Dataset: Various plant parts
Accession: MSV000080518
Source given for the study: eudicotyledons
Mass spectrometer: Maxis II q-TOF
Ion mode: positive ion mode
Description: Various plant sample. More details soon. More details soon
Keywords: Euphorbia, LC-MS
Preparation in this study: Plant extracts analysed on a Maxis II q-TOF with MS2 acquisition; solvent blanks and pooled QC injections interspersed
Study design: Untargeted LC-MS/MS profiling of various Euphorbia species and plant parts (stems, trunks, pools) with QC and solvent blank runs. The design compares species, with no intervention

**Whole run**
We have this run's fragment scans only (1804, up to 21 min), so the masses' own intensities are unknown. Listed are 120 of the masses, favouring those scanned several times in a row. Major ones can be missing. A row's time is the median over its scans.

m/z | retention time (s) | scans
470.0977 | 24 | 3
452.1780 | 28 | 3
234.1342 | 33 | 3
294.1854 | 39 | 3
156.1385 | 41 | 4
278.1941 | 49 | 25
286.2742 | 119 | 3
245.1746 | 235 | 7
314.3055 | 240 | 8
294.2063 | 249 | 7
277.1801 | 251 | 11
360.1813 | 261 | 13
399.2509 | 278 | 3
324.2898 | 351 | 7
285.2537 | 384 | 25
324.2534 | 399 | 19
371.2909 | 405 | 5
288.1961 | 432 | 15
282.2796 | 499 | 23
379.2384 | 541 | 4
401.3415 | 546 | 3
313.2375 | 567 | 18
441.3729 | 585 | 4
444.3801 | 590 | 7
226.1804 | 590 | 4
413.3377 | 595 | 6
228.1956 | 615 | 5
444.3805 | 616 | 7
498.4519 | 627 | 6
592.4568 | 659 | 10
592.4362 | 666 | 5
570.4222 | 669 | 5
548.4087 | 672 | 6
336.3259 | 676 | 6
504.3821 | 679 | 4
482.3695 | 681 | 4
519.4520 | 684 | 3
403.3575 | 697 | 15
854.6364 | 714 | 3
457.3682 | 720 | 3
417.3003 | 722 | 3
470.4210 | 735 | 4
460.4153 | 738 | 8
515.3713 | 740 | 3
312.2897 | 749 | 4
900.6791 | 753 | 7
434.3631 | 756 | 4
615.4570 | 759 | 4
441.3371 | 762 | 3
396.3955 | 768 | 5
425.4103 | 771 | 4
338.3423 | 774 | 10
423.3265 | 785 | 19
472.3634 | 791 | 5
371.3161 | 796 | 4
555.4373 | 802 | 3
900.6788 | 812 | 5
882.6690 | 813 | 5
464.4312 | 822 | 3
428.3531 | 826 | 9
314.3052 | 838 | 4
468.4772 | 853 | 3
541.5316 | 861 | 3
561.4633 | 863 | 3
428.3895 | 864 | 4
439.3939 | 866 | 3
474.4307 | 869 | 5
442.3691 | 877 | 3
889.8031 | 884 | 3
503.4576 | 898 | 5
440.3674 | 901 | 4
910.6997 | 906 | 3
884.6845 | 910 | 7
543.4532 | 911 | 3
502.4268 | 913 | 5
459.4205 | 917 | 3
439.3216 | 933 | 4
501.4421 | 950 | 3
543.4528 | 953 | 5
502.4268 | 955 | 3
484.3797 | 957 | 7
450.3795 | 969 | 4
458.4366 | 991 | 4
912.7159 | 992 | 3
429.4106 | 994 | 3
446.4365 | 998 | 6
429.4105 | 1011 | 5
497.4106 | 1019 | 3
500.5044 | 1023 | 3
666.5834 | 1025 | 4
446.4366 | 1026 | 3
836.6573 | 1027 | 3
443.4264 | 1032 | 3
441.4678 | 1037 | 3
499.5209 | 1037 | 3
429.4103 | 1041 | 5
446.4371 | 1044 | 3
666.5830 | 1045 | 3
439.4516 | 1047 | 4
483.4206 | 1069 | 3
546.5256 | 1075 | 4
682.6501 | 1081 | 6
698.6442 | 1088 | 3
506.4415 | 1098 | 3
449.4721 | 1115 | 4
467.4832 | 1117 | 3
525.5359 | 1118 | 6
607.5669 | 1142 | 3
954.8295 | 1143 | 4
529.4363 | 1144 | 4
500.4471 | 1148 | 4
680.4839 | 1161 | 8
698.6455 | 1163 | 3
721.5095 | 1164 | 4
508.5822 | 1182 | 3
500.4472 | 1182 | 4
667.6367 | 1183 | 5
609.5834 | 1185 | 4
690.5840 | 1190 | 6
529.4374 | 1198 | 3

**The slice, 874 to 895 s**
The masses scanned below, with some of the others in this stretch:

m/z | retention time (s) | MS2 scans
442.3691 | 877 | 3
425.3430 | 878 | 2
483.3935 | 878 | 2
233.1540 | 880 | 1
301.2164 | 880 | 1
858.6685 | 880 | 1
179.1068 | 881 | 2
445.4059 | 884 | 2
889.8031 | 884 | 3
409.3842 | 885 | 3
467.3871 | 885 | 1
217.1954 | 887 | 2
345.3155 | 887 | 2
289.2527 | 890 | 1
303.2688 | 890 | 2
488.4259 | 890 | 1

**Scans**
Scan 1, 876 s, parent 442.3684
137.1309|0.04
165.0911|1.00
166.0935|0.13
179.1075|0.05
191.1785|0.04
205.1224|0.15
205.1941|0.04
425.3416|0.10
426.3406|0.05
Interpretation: [M+NH4]+ of C29H44O2; a weak lead is alpha-Tocotrienol, CC(C)=CCCC(C)=CCCC(C)=CCCC1(C)CCc2c(C)c(O)c(C)c(C)c2O1 or something close to it. (p = 0.52). Class: Prenol lipids.
Assigned peaks: m/z 425.3416 C29H45O2+ (NH3 lost); m/z 205.1941 C15H25+; m/z 205.1224 C13H17O2+; m/z 179.1075 C11H15O2+; m/z 165.0911 C10H13O2+
Possible structures for C29H44O2 [M+NH4]+ (probability): alpha-Tocotrienol, CC(C)=CCCC(C)=CCCC(C)=CCCC1(C)CCc2c(C)c(O)c(C)c(C)c2O1 (0.48); COc1cc2c(c(C)c1C)OC(C)(CCC=C(C)CCC=C(C)CCC=C(C)C)CC2 (0.03); something else (0.49)

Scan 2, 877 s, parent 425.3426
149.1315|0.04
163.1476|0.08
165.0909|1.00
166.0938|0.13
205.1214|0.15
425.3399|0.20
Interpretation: Elutes with scan 1, and the two masses fit one molecule, C29H44O2, as [M+NH4]+ there and [M+H]+ here. That would make the ion C29H45O2+.
Assigned peaks: m/z 425.3399 C29H45O2+ precursor; m/z 205.1214 C13H17O2+; m/z 165.0909 C10H13O2+

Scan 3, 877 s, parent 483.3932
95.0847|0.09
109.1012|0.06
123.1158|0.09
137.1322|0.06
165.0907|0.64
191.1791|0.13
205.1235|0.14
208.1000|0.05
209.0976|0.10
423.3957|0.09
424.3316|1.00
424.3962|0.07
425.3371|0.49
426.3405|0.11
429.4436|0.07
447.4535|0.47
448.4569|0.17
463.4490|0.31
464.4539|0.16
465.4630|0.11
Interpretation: Tentative composition C31H51N2O2+. This ion alone may not settle the call.

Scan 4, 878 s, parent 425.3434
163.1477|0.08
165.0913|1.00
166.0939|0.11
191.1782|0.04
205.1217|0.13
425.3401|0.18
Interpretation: Appears at about the same time as scan 1, and together they fit one molecule, C29H44O2, as [M+NH4]+ there and [M+H]+ here. That would make the ion C29H45O2+.
Assigned peaks: m/z 425.3401 C29H45O2+ precursor; m/z 205.1217 C13H17O2+; m/z 165.0913 C10H13O2+

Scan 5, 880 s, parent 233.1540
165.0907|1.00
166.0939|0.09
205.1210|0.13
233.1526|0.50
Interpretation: Ion C15H21O2+, likely [M+H]+ of C15H20O2; structure open. (p = 0.72).
Assigned peaks: m/z 233.1526 C15H21O2+ precursor; m/z 205.1210 C13H17O2+ (C2H4 lost); m/z 165.0907 C10H13O2+ (C5H8 lost)

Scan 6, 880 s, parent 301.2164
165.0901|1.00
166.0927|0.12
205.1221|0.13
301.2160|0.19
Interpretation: Ion formula C20H29O2+; adduct and structure open. (p = 0.99).
Assigned peaks: m/z 301.2160 C20H29O2+ precursor; m/z 205.1221 C13H17O2+ (C7H12 lost); m/z 165.0901 C10H13O2+

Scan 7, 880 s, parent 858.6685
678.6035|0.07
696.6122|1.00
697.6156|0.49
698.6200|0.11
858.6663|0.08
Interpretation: A weak lead: HexCer 42:2;O5, C48H91NO11, [M+H]+. A better scan would help confirm this. (p = 0.59).
Assigned peaks: m/z 858.6663 C48H92NO11+ precursor; m/z 696.6122 C42H82NO6+; m/z 678.6035 C42H80NO5+

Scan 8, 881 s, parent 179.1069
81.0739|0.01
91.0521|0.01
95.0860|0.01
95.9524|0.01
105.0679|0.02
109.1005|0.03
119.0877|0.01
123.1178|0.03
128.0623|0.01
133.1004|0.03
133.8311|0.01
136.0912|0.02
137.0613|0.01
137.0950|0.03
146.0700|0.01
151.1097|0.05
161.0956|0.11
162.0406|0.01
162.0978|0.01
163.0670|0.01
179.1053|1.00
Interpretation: Ion formula C11H15O2+; adduct and structure open. A better scan would help confirm this. (p = 0.96).
Assigned peaks: m/z 179.1053 C11H15O2+ precursor; m/z 161.0956 C11H13O+ (H2O lost); m/z 137.0950 C9H13O+ (C2H2O lost); m/z 133.1004 C10H13+ (CH2O2 lost); m/z 109.1005 C8H13+ (C3H2O2 lost); m/z 95.0860 C7H11+ (C4H4O2 lost)
Possible structures for C11H14O2 [M+H]+ (probability): 2,2,6-trimethyltricyclo[4.2.0.01,3]octane-4,5-dione, CC12CCC13C(C(=O)C2=O)C3(C)C (0.09); 8a-methyl-4,4a,5,8-tetrahydronaphthalene-1,3-dione, CC12CC=CCC1CC(=O)CC2=O (0.03); something else (0.88)

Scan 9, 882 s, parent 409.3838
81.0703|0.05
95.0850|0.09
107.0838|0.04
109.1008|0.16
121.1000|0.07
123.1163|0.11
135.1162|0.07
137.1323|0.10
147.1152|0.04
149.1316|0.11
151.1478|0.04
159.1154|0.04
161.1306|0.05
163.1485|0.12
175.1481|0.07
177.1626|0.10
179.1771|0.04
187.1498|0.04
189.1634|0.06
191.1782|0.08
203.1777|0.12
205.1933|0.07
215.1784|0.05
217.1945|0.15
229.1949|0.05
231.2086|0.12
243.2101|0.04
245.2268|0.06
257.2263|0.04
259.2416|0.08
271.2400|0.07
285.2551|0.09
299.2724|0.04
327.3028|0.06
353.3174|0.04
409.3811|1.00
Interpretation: Ion formula C30H49+; adduct and structure open. (p = 1.00).
Assigned peaks: m/z 409.3811 C30H49+ precursor; m/z 327.3028 C24H39+ (C6H10 lost); m/z 299.2724 C22H35+; m/z 259.2416 C19H31+; m/z 257.2263 C19H29+; m/z 245.2268 C18H29+; m/z 243.2101 C18H27+; m/z 229.1949 C17H25+; m/z 217.1945 C16H25+; m/z 215.1784 C16H23+; m/z 189.1634 C14H21+; m/z 177.1626 C13H21+; m/z 175.1481 C13H19+; m/z 151.1478 C11H19+; m/z 109.1008 C8H13+; m/z 95.0850 C7H11+; m/z 81.0703 C6H9+

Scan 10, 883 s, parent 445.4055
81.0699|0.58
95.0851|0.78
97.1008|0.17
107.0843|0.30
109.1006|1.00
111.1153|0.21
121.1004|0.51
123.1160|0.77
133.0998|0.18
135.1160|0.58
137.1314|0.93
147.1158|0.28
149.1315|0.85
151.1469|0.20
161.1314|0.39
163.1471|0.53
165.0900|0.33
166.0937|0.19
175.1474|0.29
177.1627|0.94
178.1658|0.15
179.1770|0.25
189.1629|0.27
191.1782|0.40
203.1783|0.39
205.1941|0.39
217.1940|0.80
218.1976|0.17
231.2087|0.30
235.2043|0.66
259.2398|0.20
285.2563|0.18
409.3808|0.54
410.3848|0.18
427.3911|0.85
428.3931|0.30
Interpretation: Ion formula C30H53O2+; adduct and structure open. (p = 1.00). Class: Prenol lipids.
Assigned peaks: m/z 427.3911 C30H51O+ (H2O lost); m/z 409.3808 C30H49+ (2 H2O lost); m/z 285.2563 C21H33+; m/z 235.2043 C16H27O+; m/z 217.1940 C16H25+; m/z 205.1941 C15H25+; m/z 203.1783 C15H23+; m/z 189.1629 C14H21+; m/z 177.1627 C13H21+; m/z 175.1474 C13H19+; m/z 165.0900 C10H13O2+; m/z 161.1314 C12H17+; m/z 147.1158 C11H15+; m/z 109.1006 C8H13+; m/z 97.1008 C7H13+; m/z 95.0851 C7H11+; m/z 81.0699 C6H9+

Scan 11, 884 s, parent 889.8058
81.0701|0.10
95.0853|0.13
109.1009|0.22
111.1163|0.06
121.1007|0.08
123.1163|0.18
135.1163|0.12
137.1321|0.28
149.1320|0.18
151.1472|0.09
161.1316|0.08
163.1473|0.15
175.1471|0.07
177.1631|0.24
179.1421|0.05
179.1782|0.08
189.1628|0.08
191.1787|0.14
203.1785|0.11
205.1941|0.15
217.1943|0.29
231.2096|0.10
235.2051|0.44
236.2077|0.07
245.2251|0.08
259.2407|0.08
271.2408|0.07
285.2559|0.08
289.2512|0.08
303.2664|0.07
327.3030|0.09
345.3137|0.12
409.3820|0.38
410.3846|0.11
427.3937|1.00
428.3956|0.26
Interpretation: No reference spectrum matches. No formula scored well. By mass alone: 161.1316 C12H17+, 151.1472 C11H19+, 111.1163 C8H15+, 109.1009 C8H13+, 95.0853 C7H11+, 81.0701 C6H9+.

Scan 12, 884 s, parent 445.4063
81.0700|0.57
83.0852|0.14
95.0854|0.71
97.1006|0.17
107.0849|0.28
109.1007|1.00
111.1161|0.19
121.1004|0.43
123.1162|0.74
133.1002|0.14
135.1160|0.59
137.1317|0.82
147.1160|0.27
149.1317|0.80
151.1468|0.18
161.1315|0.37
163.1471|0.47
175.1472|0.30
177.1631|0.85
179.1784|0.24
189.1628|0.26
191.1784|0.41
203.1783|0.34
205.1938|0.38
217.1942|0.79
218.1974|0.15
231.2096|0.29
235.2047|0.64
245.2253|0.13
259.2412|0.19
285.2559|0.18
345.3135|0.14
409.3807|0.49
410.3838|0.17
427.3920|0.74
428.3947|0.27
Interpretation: Ion formula C30H53O2+; adduct and structure open. (p = 1.00).
Assigned peaks: m/z 427.3920 C30H51O+ (H2O lost); m/z 409.3807 C30H49+ (2 H2O lost); m/z 345.3135 C24H41O+; m/z 285.2559 C21H33+; m/z 259.2412 C19H31+; m/z 245.2253 C18H29+; m/z 235.2047 C16H27O+; m/z 231.2096 C17H27+; m/z 217.1942 C16H25+; m/z 205.1938 C15H25+; m/z 203.1783 C15H23+; m/z 189.1628 C14H21+; m/z 179.1784 C13H23+; m/z 177.1631 C13H21+; m/z 175.1472 C13H19+; m/z 161.1315 C12H17+; m/z 147.1160 C11H15+; m/z 133.1002 C10H13+; m/z 111.1161 C8H15+; m/z 109.1007 C8H13+; m/z 107.0849 C8H11+; m/z 97.1006 C7H13+; m/z 95.0854 C7H11+; m/z 83.0852 C6H11+; m/z 81.0700 C6H9+

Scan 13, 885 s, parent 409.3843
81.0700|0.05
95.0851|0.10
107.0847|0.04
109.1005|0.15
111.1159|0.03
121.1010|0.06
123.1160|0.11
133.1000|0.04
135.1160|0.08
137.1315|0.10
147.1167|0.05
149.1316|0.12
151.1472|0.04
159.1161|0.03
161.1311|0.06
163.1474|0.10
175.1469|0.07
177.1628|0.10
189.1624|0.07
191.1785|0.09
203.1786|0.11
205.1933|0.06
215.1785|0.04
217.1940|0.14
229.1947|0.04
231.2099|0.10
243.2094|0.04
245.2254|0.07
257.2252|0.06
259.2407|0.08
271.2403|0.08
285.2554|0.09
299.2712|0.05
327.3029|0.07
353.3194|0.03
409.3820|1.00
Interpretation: Ion formula C30H49+; adduct and structure open. (p = 1.00).
Assigned peaks: m/z 409.3820 C30H49+ precursor; m/z 353.3194 C26H41+ (C4H8 lost); m/z 327.3029 C24H39+ (C6H10 lost); m/z 299.2712 C22H35+; m/z 271.2403 C20H31+; m/z 259.2407 C19H31+; m/z 257.2252 C19H29+; m/z 245.2254 C18H29+; m/z 243.2094 C18H27+; m/z 231.2099 C17H27+; m/z 229.1947 C17H25+; m/z 217.1940 C16H25+; m/z 215.1785 C16H23+; m/z 203.1786 C15H23+; m/z 177.1628 C13H21+; m/z 175.1469 C13H19+; m/z 159.1161 C12H15+; m/z 151.1472 C11H19+; m/z 147.1167 C11H15+; m/z 133.1000 C10H13+; m/z 111.1159 C8H15+; m/z 109.1005 C8H13+; m/z 107.0847 C8H11+; m/z 95.0851 C7H11+; m/z 81.0700 C6H9+

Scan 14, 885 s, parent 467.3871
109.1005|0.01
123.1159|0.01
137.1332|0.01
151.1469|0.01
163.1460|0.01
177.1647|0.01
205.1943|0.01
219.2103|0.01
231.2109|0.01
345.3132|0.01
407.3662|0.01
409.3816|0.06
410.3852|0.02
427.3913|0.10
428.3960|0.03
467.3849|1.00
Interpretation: Tentative composition C30H52NaO2+. (p = 0.79).
Assigned peaks: m/z 467.3849 C30H52NaO2+ precursor; m/z 231.2109 C17H27+; m/z 219.2103 C16H27+; m/z 205.1943 C15H25+; m/z 109.1005 C8H13+
Possible structures for C30H52O2 [M+Na]+ (probability): arabidiol, CC(C)=CCCC(C)=CCCC(C)(O)C1CCC2C1(C)CCC1C(C)(C)C(O)CCC12C (0.16); 3beta,8-dihydroxypolypoda-13E,17E,21-triene, CC(C)=CCCC(C)=CCCC(C)=CCCC1C(C)(O)CCC2C(C)(C)C(O)CCC12C (0.06); CC(C)=CCCC(C)=CCCC(C)=CCCC(O)C(C)(O)CCC=C(C)CCC=C(C)C (0.04); CC(C)=CCCC(C)=CCCC(C)=CCCC=C(C)CCC(O)C(C)(O)CCC=C(C)C (0.04); something else (0.70)

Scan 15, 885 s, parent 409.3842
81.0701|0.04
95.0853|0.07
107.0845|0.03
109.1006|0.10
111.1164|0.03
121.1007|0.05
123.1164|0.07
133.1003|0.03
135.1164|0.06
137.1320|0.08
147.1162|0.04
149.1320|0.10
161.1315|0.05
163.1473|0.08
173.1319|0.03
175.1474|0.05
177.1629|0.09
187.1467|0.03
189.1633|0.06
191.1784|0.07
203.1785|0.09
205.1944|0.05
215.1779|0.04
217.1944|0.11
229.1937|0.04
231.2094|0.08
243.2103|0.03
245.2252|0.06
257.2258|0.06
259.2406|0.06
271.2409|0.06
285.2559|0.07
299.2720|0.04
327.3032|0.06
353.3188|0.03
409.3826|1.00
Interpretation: Ion formula C30H49+; adduct and structure open. (p = 1.00).
Assigned peaks: m/z 409.3826 C30H49+ precursor; m/z 353.3188 C26H41+ (C4H8 lost); m/z 327.3032 C24H39+ (C6H10 lost); m/z 299.2720 C22H35+; m/z 285.2559 C21H33+; m/z 271.2409 C20H31+; m/z 259.2406 C19H31+; m/z 257.2258 C19H29+; m/z 245.2252 C18H29+; m/z 243.2103 C18H27+; m/z 231.2094 C17H27+; m/z 229.1937 C17H25+; m/z 217.1944 C16H25+; m/z 215.1779 C16H23+; m/z 205.1944 C15H25+; m/z 203.1785 C15H23+; m/z 189.1633 C14H21+; m/z 177.1629 C13H21+; m/z 175.1474 C13H19+; m/z 173.1319 C13H17+; m/z 161.1315 C12H17+; m/z 147.1162 C11H15+; m/z 133.1003 C10H13+; m/z 111.1164 C8H15+; m/z 109.1006 C8H13+; m/z 107.0845 C8H11+; m/z 95.0853 C7H11+; m/z 81.0701 C6H9+

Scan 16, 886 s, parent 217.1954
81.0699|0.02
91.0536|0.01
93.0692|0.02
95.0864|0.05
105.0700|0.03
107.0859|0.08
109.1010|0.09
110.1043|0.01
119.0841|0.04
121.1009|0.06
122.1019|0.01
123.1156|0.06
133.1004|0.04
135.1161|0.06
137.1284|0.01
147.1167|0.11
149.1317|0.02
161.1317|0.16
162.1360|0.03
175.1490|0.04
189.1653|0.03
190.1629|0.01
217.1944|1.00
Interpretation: Ion formula C16H25+; adduct and structure open. (p = 1.00).
Assigned peaks: m/z 217.1944 C16H25+ precursor; m/z 161.1317 C12H17+ (C4H8 lost); m/z 147.1167 C11H15+ (C5H10 lost); m/z 133.1004 C10H13+ (C6H12 lost); m/z 109.1010 C8H13+; m/z 107.0859 C8H11+; m/z 105.0700 C8H9+; m/z 95.0864 C7H11+; m/z 93.0692 C7H9+; m/z 91.0536 C7H7+; m/z 81.0699 C6H9+

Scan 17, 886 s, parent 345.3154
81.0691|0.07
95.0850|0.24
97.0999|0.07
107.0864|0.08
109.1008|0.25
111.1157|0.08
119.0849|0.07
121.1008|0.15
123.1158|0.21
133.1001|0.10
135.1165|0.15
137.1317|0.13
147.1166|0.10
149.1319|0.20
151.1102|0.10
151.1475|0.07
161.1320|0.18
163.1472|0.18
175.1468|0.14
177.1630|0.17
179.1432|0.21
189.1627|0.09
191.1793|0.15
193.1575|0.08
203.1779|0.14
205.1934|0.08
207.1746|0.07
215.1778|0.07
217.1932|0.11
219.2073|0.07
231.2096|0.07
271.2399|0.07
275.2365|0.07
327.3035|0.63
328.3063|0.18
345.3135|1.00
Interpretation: Ion formula C24H41O+; adduct and structure open. (p = 0.99).
Assigned peaks: m/z 345.3135 C24H41O+ precursor; m/z 327.3035 C24H39+ (H2O lost); m/z 275.2365 C19H31O+ (C5H10 lost); m/z 231.2096 C17H27+; m/z 207.1746 C14H23O+; m/z 193.1575 C13H21O+; m/z 189.1627 C14H21+; m/z 179.1432 C12H19O+; m/z 177.1630 C13H21+; m/z 161.1320 C12H17+; m/z 151.1475 C11H19+; m/z 147.1166 C11H15+; m/z 133.1001 C10H13+; m/z 119.0849 C9H11+; m/z 111.1157 C8H15+; m/z 109.1008 C8H13+; m/z 95.0850 C7H11+; m/z 81.0691 C6H9+

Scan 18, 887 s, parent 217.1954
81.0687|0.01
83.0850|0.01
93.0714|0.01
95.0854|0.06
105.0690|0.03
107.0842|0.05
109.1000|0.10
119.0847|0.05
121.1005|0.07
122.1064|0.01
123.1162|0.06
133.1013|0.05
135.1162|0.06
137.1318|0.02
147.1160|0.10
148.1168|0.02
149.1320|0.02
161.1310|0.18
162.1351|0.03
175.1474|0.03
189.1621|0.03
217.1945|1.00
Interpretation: Ion formula C16H25+; adduct and structure open. (p = 1.00).
Assigned peaks: m/z 217.1945 C16H25+ precursor; m/z 175.1474 C13H19+ (C3H6 lost); m/z 147.1160 C11H15+ (C5H10 lost); m/z 133.1013 C10H13+ (C6H12 lost); m/z 119.0847 C9H11+ (C7H14 lost); m/z 109.1000 C8H13+; m/z 105.0690 C8H9+; m/z 95.0854 C7H11+; m/z 83.0850 C6H11+

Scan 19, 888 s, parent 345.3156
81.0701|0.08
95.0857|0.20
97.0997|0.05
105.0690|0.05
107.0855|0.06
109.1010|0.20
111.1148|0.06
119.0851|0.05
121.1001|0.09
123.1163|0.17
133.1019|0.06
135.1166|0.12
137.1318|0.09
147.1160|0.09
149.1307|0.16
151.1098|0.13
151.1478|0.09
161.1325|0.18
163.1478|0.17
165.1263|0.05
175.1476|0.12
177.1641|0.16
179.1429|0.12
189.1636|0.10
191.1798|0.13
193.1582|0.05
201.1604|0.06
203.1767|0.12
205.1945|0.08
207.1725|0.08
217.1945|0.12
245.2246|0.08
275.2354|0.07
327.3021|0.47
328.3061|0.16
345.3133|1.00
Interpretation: Ion formula C24H41O+; adduct and structure open. (p = 0.99).
Assigned peaks: m/z 345.3133 C24H41O+ precursor; m/z 275.2354 C19H31O+ (C5H10 lost); m/z 245.2246 C18H29+; m/z 217.1945 C16H25+; m/z 205.1945 C15H25+; m/z 193.1582 C13H21O+; m/z 189.1636 C14H21+; m/z 179.1429 C12H19O+; m/z 177.1641 C13H21+; m/z 175.1476 C13H19+; m/z 165.1263 C11H17O+; m/z 161.1325 C12H17+; m/z 151.1478 C11H19+; m/z 147.1160 C11H15+; m/z 133.1019 C10H13+; m/z 119.0851 C9H11+; m/z 109.1010 C8H13+; m/z 107.0855 C8H11+; m/z 105.0690 C8H9+; m/z 95.0857 C7H11+; m/z 81.0701 C6H9+

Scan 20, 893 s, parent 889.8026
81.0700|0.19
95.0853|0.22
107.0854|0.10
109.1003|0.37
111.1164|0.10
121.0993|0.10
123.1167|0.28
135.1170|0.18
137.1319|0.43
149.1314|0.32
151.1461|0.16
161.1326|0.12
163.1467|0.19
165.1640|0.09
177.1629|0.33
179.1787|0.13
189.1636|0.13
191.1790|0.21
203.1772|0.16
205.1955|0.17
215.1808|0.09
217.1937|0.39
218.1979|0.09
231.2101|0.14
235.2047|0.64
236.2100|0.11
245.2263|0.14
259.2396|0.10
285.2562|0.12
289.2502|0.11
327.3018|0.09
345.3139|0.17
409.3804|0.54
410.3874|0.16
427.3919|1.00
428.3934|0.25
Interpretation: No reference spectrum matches. No formula scored well. By mass alone: 165.1640 C12H21+, 161.1326 C12H17+, 111.1164 C8H15+, 109.1003 C8H13+, 107.0854 C8H11+, 95.0853 C7H11+, 81.0700 C6H9+.

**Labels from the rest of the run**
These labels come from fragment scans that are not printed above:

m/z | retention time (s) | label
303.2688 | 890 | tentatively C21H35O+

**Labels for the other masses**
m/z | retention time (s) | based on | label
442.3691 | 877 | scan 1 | tentatively alpha-Tocotrienol or an isomer, C29H44O2 [M+NH4]+
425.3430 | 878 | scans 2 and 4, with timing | probably [M+H]+ of the molecule that gives 442.3691 (tentatively alpha-Tocotrienol or an isomer)
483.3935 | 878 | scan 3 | tentatively C31H51N2O2+
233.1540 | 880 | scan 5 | probably C15H20O2 [M+H]+
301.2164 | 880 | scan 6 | C20H29O2+
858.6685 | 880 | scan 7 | tentatively HexCer 42:2;O5, C48H91NO11 [M+H]+
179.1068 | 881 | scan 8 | probably C11H15O2+
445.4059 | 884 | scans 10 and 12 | C30H53O2+
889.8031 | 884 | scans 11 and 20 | unknown
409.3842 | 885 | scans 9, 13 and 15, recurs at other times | C30H49+ (perhaps background, or a peak's tail)
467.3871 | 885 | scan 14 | tentatively C30H52NaO2+
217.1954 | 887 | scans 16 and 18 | C16H25+
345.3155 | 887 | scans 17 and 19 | C24H41O+
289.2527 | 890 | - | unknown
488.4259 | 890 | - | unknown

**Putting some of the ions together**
- At 877 s, 2 masses probably come from one molecule, tentatively alpha-Tocotrienol or an isomer (C29H44O2): 442.3691 [M+NH4]+ and 425.3430 [M+H]+.